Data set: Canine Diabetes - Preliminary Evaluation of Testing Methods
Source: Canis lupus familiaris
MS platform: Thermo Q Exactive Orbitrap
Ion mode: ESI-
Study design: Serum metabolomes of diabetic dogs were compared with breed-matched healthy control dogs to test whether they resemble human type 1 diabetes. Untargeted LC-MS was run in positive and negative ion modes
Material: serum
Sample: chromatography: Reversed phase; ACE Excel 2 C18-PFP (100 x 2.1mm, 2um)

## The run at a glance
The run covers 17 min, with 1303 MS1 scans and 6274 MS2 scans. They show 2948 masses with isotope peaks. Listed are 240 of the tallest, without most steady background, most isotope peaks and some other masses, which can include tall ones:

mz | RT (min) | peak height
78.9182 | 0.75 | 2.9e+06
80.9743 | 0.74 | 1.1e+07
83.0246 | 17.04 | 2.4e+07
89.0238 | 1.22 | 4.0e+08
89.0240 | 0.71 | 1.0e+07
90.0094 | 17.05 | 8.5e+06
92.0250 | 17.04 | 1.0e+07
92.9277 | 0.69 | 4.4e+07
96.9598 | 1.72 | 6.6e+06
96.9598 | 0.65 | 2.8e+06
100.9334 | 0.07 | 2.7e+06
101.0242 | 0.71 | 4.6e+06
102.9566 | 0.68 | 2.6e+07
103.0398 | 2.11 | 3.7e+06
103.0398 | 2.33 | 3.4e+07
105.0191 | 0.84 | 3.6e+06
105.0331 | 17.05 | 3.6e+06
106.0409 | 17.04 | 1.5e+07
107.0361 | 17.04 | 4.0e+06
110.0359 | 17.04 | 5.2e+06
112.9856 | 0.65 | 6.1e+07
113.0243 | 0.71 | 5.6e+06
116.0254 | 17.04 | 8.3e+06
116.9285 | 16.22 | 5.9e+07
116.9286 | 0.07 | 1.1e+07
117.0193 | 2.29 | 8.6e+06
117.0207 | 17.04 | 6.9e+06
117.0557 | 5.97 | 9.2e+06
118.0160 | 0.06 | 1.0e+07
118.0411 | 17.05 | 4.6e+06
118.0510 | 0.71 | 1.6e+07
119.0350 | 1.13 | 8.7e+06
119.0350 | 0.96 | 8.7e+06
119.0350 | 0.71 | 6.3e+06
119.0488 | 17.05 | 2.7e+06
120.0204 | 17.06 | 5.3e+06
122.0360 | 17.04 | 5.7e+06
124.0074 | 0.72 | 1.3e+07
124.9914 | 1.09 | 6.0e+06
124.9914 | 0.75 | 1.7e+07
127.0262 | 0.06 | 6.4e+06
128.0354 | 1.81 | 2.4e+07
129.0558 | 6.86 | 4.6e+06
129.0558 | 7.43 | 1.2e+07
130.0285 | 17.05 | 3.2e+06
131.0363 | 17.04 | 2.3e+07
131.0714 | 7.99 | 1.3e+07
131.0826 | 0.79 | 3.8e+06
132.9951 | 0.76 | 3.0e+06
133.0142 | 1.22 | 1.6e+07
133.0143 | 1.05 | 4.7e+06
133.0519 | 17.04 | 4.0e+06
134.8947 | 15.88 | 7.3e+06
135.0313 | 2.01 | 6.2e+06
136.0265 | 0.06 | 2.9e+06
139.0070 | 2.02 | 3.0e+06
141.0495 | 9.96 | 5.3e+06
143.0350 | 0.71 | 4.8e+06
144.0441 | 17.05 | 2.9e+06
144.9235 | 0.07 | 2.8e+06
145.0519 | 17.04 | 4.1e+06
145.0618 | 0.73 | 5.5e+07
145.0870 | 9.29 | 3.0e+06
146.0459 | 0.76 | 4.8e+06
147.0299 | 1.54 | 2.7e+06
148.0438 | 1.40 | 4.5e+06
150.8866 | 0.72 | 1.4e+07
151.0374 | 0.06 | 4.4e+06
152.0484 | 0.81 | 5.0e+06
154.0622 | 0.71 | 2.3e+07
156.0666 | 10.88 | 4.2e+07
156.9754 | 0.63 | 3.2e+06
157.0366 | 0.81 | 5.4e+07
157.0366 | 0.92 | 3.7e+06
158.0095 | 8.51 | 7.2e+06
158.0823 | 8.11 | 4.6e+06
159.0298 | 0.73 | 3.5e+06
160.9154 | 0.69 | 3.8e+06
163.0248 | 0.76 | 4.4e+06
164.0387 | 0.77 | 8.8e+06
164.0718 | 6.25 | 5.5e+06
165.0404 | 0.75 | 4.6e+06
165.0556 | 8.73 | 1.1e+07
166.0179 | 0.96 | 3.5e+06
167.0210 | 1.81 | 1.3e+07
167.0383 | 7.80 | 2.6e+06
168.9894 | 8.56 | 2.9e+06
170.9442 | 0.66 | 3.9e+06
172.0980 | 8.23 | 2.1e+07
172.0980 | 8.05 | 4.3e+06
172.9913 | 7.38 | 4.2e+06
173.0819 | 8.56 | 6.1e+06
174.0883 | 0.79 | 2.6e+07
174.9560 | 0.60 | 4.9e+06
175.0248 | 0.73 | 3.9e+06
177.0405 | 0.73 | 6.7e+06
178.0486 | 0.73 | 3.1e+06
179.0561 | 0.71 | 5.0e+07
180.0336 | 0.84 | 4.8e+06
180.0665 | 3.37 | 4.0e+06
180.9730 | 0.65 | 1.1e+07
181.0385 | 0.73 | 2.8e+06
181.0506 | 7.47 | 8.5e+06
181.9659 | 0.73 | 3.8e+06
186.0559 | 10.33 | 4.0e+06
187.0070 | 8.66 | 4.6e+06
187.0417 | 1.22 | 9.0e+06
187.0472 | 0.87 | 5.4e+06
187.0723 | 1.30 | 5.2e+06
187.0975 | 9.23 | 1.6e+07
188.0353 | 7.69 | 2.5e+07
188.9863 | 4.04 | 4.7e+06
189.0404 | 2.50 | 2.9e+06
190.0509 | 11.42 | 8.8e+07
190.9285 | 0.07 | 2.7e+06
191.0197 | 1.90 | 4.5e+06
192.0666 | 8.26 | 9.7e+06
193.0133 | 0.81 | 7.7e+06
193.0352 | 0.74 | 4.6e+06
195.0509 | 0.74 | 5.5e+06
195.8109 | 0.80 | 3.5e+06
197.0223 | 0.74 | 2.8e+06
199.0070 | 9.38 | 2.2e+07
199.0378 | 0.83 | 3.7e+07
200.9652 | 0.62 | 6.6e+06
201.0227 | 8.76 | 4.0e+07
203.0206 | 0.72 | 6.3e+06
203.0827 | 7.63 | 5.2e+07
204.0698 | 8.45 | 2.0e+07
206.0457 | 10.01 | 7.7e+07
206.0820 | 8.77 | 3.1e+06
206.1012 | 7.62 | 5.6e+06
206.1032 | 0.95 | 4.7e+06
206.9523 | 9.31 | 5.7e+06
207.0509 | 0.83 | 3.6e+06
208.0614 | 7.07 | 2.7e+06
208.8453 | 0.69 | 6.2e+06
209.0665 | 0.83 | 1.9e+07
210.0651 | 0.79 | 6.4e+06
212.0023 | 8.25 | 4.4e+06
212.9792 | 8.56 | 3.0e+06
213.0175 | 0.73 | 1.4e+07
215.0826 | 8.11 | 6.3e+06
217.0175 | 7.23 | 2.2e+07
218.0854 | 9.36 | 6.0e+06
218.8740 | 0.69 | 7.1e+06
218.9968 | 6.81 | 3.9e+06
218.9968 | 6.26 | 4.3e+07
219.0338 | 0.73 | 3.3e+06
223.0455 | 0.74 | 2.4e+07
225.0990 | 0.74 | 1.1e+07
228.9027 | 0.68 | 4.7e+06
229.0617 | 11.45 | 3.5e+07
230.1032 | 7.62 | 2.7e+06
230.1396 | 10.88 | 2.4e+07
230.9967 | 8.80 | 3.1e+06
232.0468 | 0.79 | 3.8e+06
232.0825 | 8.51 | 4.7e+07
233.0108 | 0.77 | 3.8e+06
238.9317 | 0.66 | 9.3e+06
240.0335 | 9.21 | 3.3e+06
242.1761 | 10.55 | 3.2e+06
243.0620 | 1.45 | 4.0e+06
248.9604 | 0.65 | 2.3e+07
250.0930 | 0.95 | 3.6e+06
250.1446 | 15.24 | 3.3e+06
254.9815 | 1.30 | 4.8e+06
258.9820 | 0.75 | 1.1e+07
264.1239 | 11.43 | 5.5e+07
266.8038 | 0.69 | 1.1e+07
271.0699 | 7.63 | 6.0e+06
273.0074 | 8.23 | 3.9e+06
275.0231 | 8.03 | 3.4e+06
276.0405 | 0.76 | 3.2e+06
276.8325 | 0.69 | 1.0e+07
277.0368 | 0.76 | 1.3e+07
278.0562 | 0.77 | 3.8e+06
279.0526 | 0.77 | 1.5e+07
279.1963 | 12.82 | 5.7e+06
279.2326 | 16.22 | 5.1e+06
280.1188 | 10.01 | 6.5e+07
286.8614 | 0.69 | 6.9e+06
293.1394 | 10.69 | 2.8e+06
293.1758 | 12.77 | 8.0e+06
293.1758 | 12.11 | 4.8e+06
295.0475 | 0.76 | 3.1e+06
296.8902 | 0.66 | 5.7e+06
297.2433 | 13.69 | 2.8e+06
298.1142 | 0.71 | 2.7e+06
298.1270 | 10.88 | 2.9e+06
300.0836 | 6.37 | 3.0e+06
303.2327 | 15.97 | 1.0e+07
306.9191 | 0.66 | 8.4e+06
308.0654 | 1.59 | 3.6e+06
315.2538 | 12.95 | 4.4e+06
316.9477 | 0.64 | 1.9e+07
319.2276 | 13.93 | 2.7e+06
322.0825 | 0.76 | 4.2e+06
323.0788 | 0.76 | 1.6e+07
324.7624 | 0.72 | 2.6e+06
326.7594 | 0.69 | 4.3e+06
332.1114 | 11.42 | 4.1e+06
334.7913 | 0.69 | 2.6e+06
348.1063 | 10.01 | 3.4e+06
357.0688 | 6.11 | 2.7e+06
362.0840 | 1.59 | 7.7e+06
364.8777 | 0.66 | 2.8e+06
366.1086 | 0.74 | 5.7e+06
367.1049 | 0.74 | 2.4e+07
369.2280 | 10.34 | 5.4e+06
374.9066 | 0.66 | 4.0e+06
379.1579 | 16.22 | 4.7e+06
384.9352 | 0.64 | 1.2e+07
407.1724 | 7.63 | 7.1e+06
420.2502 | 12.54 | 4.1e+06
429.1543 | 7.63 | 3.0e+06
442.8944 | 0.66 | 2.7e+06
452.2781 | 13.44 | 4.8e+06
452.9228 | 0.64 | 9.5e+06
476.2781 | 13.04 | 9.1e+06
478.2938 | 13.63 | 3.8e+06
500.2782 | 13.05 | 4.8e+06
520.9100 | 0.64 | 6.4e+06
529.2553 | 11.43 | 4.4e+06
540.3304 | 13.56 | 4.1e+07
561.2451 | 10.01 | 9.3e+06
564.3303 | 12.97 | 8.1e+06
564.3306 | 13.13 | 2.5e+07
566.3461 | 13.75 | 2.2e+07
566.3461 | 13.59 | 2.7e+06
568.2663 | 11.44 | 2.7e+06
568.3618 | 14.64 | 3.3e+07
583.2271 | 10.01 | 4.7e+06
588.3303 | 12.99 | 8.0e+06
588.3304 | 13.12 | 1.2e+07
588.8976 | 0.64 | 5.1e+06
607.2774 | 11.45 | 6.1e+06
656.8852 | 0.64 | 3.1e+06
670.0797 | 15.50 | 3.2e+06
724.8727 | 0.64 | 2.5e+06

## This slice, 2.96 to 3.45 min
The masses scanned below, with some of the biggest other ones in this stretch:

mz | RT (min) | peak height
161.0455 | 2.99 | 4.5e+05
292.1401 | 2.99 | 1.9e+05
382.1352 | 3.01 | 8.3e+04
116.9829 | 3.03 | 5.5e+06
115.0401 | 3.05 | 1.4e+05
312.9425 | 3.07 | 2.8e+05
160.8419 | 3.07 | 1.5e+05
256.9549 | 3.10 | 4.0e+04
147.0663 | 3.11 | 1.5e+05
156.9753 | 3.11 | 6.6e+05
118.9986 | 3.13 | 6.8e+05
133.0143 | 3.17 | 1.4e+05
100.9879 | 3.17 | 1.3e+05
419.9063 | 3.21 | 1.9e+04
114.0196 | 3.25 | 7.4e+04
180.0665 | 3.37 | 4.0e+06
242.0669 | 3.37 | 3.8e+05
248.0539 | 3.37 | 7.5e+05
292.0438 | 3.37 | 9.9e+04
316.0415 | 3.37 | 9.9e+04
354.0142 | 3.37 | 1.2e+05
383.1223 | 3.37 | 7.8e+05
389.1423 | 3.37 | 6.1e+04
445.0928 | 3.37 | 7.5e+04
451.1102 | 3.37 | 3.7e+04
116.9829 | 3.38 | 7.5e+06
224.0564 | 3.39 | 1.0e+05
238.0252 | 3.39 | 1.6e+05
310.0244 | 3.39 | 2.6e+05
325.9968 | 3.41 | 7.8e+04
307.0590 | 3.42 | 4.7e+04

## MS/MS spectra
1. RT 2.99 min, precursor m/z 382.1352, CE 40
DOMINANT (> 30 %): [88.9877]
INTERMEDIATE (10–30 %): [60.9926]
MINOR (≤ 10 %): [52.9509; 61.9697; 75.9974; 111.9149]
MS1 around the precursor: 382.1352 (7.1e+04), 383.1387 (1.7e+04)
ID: [M-H]- of C14H25NO11; a weak lead is Glycan Lacto-N-biose, CC(=O)NC1C(O)OC(CO)C(O)C1OC1OC(CO)C(O)C(O)C1O or something close to it. (p = 0.52).
Annotated peaks: m/z 60.9926 CHO3- | m/z 88.9877 C2HO4-

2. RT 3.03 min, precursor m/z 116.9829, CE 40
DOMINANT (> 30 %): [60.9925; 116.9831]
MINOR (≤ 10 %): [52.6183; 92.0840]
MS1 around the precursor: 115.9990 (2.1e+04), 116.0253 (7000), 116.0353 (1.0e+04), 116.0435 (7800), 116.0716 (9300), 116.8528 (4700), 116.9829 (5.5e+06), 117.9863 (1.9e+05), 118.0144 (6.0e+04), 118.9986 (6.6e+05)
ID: Likely formula C3H2O5 ([M-H]-, ion C3HO5-). (p = 0.99).
Annotated peaks: m/z 60.9925 CHO3- loss of C2O2 | m/z 116.9831 C3HO5- precursor
Chance of each structure for C3H2O5 [M-H]-: carboxy 2-oxoacetate, O=CC(=O)OC(=O)O: 0.15 | O=C1OC(=O)C(O)O1 (in silico): 0.14 | 3,3-dihydroxyoxetane-2,4-dione, O=C1OC(=O)C1(O)O: 0.04 | none of these: 0.67

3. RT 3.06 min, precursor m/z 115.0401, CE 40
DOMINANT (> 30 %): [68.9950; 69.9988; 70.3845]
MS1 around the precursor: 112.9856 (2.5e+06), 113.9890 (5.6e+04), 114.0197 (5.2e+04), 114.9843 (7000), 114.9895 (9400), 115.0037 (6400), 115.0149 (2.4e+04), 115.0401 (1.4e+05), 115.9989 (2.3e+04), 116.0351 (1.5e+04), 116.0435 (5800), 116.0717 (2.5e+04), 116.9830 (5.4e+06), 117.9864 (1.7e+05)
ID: Likely formula C5H8O3 ([M-H]-, ion C5H7O3-). Some main peaks are unassigned, so the spectrum may be mixed.

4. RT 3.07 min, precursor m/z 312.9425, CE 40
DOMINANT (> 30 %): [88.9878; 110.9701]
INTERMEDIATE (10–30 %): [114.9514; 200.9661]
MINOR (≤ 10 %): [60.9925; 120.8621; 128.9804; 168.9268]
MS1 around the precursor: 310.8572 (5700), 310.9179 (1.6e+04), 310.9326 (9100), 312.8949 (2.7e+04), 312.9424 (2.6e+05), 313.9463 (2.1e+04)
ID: Reads as inorganic or metal-containing ion. (p = 0.80)

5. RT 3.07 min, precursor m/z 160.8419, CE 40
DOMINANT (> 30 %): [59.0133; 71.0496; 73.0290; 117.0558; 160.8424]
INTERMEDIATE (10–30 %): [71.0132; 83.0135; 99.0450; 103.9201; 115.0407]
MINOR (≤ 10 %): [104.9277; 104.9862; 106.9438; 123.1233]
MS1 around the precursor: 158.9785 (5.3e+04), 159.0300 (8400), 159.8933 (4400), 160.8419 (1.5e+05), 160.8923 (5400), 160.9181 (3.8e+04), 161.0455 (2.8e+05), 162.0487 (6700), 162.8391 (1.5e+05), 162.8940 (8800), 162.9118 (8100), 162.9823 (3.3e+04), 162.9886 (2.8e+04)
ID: Unknown. The spectrum may be mixed.

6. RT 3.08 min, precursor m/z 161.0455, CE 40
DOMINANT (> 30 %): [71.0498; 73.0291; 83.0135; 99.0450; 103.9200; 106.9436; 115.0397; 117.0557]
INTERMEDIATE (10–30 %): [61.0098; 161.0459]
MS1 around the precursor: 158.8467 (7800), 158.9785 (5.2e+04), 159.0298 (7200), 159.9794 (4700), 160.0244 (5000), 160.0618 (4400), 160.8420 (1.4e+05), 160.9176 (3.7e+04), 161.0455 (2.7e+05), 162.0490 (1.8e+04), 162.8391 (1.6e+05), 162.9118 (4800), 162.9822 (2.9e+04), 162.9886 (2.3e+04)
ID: The ion is C6H9O5-. (p = 0.99).
Annotated peaks: m/z 71.0498 C4H7O- loss of C2H2O4 | m/z 73.0291 C3H5O2- loss of C3H4O3 | m/z 83.0135 C4H3O2- loss of C2H6O3 | m/z 99.0450 C5H7O2- loss of CH2O3 | m/z 115.0397 C5H7O3- loss of CH2O2 | m/z 117.0557 C5H9O3- loss of CO2 | m/z 161.0459 C6H9O5- precursor

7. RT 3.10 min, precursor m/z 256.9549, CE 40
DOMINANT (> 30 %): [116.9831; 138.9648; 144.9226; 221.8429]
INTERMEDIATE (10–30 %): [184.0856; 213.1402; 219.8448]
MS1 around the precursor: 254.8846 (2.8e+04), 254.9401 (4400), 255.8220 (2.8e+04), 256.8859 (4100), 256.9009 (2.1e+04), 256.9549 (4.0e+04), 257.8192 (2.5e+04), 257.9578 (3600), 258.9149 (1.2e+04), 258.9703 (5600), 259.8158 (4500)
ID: Reads as inorganic or metal-containing ion. (p = 0.80)

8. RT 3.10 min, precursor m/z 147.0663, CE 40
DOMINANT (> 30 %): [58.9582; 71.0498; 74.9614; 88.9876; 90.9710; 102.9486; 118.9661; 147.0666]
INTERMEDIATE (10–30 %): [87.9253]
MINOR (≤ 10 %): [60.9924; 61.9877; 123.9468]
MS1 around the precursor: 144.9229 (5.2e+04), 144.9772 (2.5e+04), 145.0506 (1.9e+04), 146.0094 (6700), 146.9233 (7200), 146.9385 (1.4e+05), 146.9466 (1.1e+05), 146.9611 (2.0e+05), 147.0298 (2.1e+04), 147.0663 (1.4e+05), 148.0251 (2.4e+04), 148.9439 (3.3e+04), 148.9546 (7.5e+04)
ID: The ion is C6H11O4-. Some main peaks are unassigned, so the spectrum may be mixed. The spectrum may be mixed.

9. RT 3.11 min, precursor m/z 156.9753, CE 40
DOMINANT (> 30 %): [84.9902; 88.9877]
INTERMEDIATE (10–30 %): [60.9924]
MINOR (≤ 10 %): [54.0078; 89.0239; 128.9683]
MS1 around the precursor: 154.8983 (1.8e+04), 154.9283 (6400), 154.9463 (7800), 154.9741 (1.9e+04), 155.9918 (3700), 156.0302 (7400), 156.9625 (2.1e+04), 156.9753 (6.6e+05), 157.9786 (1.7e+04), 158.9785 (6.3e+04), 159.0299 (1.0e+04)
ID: Likely magnesium adduct ion: MgC5H2O3Na-. (p = 0.51)

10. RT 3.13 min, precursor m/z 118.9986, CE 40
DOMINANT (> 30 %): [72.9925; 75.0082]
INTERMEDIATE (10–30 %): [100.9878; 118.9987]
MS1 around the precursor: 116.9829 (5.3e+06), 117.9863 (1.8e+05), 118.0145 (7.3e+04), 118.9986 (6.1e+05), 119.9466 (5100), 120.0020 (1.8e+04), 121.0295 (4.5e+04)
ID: The ion is C3H3O5-. (p = 1.00).
Annotated peaks: m/z 72.9925 C2HO3- loss of CH2O2 | m/z 75.0082 C2H3O3- loss of CO2 | m/z 100.9878 C3HO4- loss of H2O | m/z 118.9987 C3H3O5- precursor

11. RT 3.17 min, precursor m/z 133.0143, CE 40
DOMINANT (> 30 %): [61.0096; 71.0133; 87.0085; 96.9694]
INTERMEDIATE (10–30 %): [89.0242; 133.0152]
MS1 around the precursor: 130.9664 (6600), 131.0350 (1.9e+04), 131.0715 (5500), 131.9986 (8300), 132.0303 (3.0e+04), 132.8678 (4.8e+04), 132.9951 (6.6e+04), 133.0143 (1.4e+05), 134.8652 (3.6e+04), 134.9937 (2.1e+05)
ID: The ion is C4H5O5-. (p = 1.00).
Annotated peaks: m/z 71.0133 C3H3O2- loss of CH2O3 | m/z 87.0085 C3H3O3- loss of CH2O2 | m/z 89.0242 C3H5O3- loss of CO2 | m/z 133.0152 C4H5O5- precursor

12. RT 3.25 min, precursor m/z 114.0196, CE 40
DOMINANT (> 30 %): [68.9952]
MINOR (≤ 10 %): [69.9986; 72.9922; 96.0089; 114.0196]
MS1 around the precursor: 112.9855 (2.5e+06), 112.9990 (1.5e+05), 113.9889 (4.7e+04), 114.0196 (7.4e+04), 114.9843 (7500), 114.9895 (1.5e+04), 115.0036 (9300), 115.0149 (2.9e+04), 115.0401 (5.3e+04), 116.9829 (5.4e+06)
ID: Best ion formula, uncertain: C4H4NO3-. The call may need more than this one scan. Some main peaks are unassigned, so the spectrum may be mixed.

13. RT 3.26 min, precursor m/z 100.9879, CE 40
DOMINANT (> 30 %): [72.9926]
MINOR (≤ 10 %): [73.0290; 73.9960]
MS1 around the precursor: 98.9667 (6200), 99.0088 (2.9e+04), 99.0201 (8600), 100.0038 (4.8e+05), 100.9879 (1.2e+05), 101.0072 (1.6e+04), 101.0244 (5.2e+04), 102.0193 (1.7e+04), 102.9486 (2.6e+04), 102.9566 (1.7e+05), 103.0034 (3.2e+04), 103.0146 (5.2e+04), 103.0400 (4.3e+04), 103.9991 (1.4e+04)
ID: Likely formula C3H2O4 ([M-H]-, ion C3HO4-). (p = 0.93).
Annotated peaks: m/z 72.9926 C2HO3- loss of CO
Chance of each structure: 4-hydroxyoxetane-2,3-dione, O=C1OC(O)C1=O as [M-H]-: 0.13 | 2,3-Dioxopropanoic acid, O=CC(=O)C(=O)O as [M-H]-: 0.09 | 2,5,6-trioxatricyclo[2.1.1.01,4]hexan-3-ol, OC1OC23OC12O3 as [M-H]-: 0.06 | formyl 2-oxoacetate, O=COC(=O)C=O as [M-H]-: 0.04 | Tartronic acid, O=C(O)C(O)C(=O)O as [M-H-H2O]-: 0.03 | none of these: 0.65

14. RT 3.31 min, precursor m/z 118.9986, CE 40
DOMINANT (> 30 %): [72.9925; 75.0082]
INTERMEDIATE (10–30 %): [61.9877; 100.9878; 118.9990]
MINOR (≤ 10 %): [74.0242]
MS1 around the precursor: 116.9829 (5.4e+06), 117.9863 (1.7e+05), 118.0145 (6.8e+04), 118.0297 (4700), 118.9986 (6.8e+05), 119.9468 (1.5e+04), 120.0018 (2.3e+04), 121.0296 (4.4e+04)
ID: The ion is C3H3O5-. (p = 1.00).
Annotated peaks: m/z 72.9925 C2HO3- loss of CH2O2 | m/z 75.0082 C2H3O3- loss of CO2 | m/z 100.9878 C3HO4- loss of H2O | m/z 118.9990 C3H3O5- precursor

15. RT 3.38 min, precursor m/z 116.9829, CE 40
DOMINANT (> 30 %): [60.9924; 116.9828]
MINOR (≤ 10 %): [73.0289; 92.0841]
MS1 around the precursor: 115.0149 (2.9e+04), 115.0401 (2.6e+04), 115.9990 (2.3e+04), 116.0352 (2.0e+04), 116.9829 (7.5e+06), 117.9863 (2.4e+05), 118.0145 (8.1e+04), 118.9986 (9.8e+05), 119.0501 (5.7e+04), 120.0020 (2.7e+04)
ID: Likely formula C3H2O5 ([M-H]-, ion C3HO5-). (p = 0.99).
Annotated peaks: m/z 60.9924 CHO3- loss of C2O2 | m/z 116.9828 C3HO5- precursor
Chance of each structure for C3H2O5 [M-H]-: O=C1OC(=O)C(O)O1 (in silico): 0.12 | carboxy 2-oxoacetate, O=CC(=O)OC(=O)O: 0.11 | none of these: 0.77

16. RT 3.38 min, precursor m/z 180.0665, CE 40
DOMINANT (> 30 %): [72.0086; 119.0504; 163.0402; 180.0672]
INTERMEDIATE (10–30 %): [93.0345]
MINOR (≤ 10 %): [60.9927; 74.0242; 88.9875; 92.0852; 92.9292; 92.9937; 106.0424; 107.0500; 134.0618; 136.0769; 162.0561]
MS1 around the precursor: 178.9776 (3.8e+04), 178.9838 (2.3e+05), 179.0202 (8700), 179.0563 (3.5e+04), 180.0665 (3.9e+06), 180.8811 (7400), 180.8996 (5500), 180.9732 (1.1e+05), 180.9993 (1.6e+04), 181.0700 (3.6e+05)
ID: C9H11NO3, seen as [M-H]-. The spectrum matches Tyrosine, NC(Cc1ccc(O)cc1)C(=O)O (MSI level 2). Stereochemistry is not determined.
Annotated peaks: m/z 72.0086 C2H2NO2- | m/z 74.0242 C2H4NO2- glycinate | m/z 93.0345 C6H5O- loss of C3H5NO2 | m/z 107.0500 C7H7O- loss of C2H3NO2 | m/z 119.0504 C8H7O- loss of CH3NO2 | m/z 134.0618 C8H8NO- loss of CH2O2 | m/z 136.0769 C8H10NO- loss of CO2 | m/z 162.0561 C9H8NO2- loss of H2O | m/z 163.0402 C9H7O3- loss of NH3 | m/z 180.0672 C9H10NO3- precursor

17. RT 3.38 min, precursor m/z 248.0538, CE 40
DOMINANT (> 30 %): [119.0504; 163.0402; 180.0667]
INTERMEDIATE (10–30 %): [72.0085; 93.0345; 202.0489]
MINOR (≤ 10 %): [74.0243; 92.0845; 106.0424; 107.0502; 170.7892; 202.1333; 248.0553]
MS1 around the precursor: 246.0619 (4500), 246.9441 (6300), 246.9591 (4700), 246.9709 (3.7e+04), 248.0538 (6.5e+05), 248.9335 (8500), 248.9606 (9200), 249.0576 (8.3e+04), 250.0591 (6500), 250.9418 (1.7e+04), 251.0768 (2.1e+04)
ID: Elutes with scan 16, and the two masses fit one molecule, C9H11NO3, as [M-H]- there and [M-H+HCOONa]- here. That would make the ion C10H11NNaO5-.
Annotated peaks: m/z 72.0085 C2H2NO2- | m/z 93.0345 C6H5O- | m/z 107.0502 C7H7O- | m/z 119.0504 C8H7O- | m/z 163.0402 C9H7O3- loss of CH4NNaO2 | m/z 180.0667 C9H10NO3- loss of CHNaO2 | m/z 202.0489 C9H9NNaO3- loss of CH2O2 | m/z 248.0553 C10H11NNaO5- precursor

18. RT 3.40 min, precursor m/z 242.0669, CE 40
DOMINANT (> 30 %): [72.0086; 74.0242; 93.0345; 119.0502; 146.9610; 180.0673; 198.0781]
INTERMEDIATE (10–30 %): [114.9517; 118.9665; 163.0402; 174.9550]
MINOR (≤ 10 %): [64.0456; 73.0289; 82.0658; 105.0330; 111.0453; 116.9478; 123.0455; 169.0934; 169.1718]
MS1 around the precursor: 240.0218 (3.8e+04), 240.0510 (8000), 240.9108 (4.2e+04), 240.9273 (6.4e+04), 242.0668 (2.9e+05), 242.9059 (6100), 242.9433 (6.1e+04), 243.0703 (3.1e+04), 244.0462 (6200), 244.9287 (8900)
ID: The ion is C10H12NO6-. (p = 1.00). Likely class: Carboxylic acids and derivatives.
Annotated peaks: m/z 72.0086 C2H2NO2- | m/z 73.0289 C3H5O2- | m/z 74.0242 C2H4NO2- | m/z 82.0658 C5H8N- | m/z 93.0345 C6H5O- | m/z 111.0453 C6H7O2- | m/z 119.0502 C8H7O- | m/z 123.0455 C7H7O2- | m/z 163.0402 C9H7O3- loss of CH5NO3 | m/z 180.0673 C9H10NO3- loss of CH2O3 | m/z 198.0781 C9H12NO4- loss of CO2

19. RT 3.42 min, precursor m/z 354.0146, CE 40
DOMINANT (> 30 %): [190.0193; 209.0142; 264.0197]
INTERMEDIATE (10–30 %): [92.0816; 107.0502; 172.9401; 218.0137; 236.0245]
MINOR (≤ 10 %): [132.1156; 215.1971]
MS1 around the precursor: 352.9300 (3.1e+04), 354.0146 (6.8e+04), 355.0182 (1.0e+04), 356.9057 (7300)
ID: Tentative formulas, best first: C10H14NO9P2- 0.52. If C10H14NO9P2-: fragment formulas: 264.0197 C8H12NO5P2-, 236.0245 C7H12NO4P2-, 218.0137 C7H10NO3P2-, 209.0142 C6H11O4P2-, 107.0502 C7H7O-.

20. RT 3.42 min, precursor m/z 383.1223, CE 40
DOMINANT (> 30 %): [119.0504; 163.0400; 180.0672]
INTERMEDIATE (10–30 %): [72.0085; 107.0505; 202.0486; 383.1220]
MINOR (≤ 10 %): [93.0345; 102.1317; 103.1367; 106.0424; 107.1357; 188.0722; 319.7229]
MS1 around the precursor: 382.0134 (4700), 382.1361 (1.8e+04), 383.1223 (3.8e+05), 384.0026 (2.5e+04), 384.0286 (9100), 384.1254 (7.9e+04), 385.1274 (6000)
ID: Appears at about the same time as scan 16, and together they fit one molecule, C9H11NO3, as [M-H]- there and [2M+Na-2H]- here. [2M+Na-2H]- of C9H11NO3. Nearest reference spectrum Tyrosine, NC(Cc1ccc(O)cc1)C(=O)O; the fit is partial, so an isomer is as likely.
Annotated peaks: m/z 72.0085 C2H2NO2- | m/z 93.0345 C6H5O- | m/z 119.0504 C8H7O- | m/z 163.0400 C9H7O3- | m/z 180.0672 C9H10NO3- | m/z 202.0486 C9H9NNaO3- | m/z 383.1220 C18H20N2NaO6- precursor

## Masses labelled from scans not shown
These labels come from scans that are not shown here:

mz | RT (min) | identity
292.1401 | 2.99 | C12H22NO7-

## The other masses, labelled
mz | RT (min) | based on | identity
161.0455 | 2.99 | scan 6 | C6H9O5-
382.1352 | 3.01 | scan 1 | tentatively Glycan Lacto-N-biose or an isomer, C14H25NO11 [M-H]-
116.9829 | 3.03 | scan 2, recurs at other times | probably C3H2O5 [M-H]- (perhaps background, or a peak's tail)
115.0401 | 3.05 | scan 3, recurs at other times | probably C5H8O3 [M-H]- (the spectrum may be mixed) (perhaps background, or a peak's tail)
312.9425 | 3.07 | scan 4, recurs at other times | probably an inorganic or metal-containing ion (perhaps background, or a peak's tail)
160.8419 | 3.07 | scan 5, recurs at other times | unassigned (perhaps background, or a peak's tail)
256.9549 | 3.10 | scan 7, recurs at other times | probably an inorganic or metal-containing ion (perhaps background, or a peak's tail)
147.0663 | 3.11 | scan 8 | probably C6H11O4- (the spectrum may be mixed)
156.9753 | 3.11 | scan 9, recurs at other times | probably a magnesium adduct ion (perhaps background, or a peak's tail)
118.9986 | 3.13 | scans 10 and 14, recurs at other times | C3H3O5- (perhaps background, or a peak's tail)
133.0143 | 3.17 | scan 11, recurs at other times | C4H5O5- (perhaps background, or a peak's tail)
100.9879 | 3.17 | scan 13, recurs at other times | probably C3H2O4 [M-H]- (perhaps background, or a peak's tail)
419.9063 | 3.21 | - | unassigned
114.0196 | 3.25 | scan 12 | tentatively C4H4NO3- (the spectrum may be mixed)
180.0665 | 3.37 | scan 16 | putatively Tyrosine, C9H11NO3 [M-H]-
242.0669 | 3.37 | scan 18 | C10H12NO6-
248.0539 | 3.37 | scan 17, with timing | probably [M-H+HCOONa]- of the molecule that gives 180.0665 (putatively Tyrosine)
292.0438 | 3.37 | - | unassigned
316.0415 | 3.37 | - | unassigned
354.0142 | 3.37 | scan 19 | unassigned
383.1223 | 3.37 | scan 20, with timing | probably [2M+Na-2H]- of the molecule that gives 180.0665 (putatively Tyrosine)
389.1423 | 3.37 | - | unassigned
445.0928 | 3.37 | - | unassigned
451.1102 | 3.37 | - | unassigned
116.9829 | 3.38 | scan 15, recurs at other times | probably C3H2O5 [M-H]- (perhaps background, or a peak's tail)
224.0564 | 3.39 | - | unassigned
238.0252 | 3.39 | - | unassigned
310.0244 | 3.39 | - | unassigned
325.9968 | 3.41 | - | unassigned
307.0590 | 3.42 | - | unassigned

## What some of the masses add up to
- At 3.37 min, 3 masses probably come from one molecule, putatively Tyrosine (C9H11NO3): 180.0665 [M-H]-, 248.0539 [M-H+HCOONa]- and 383.1223 [2M+Na-2H]-.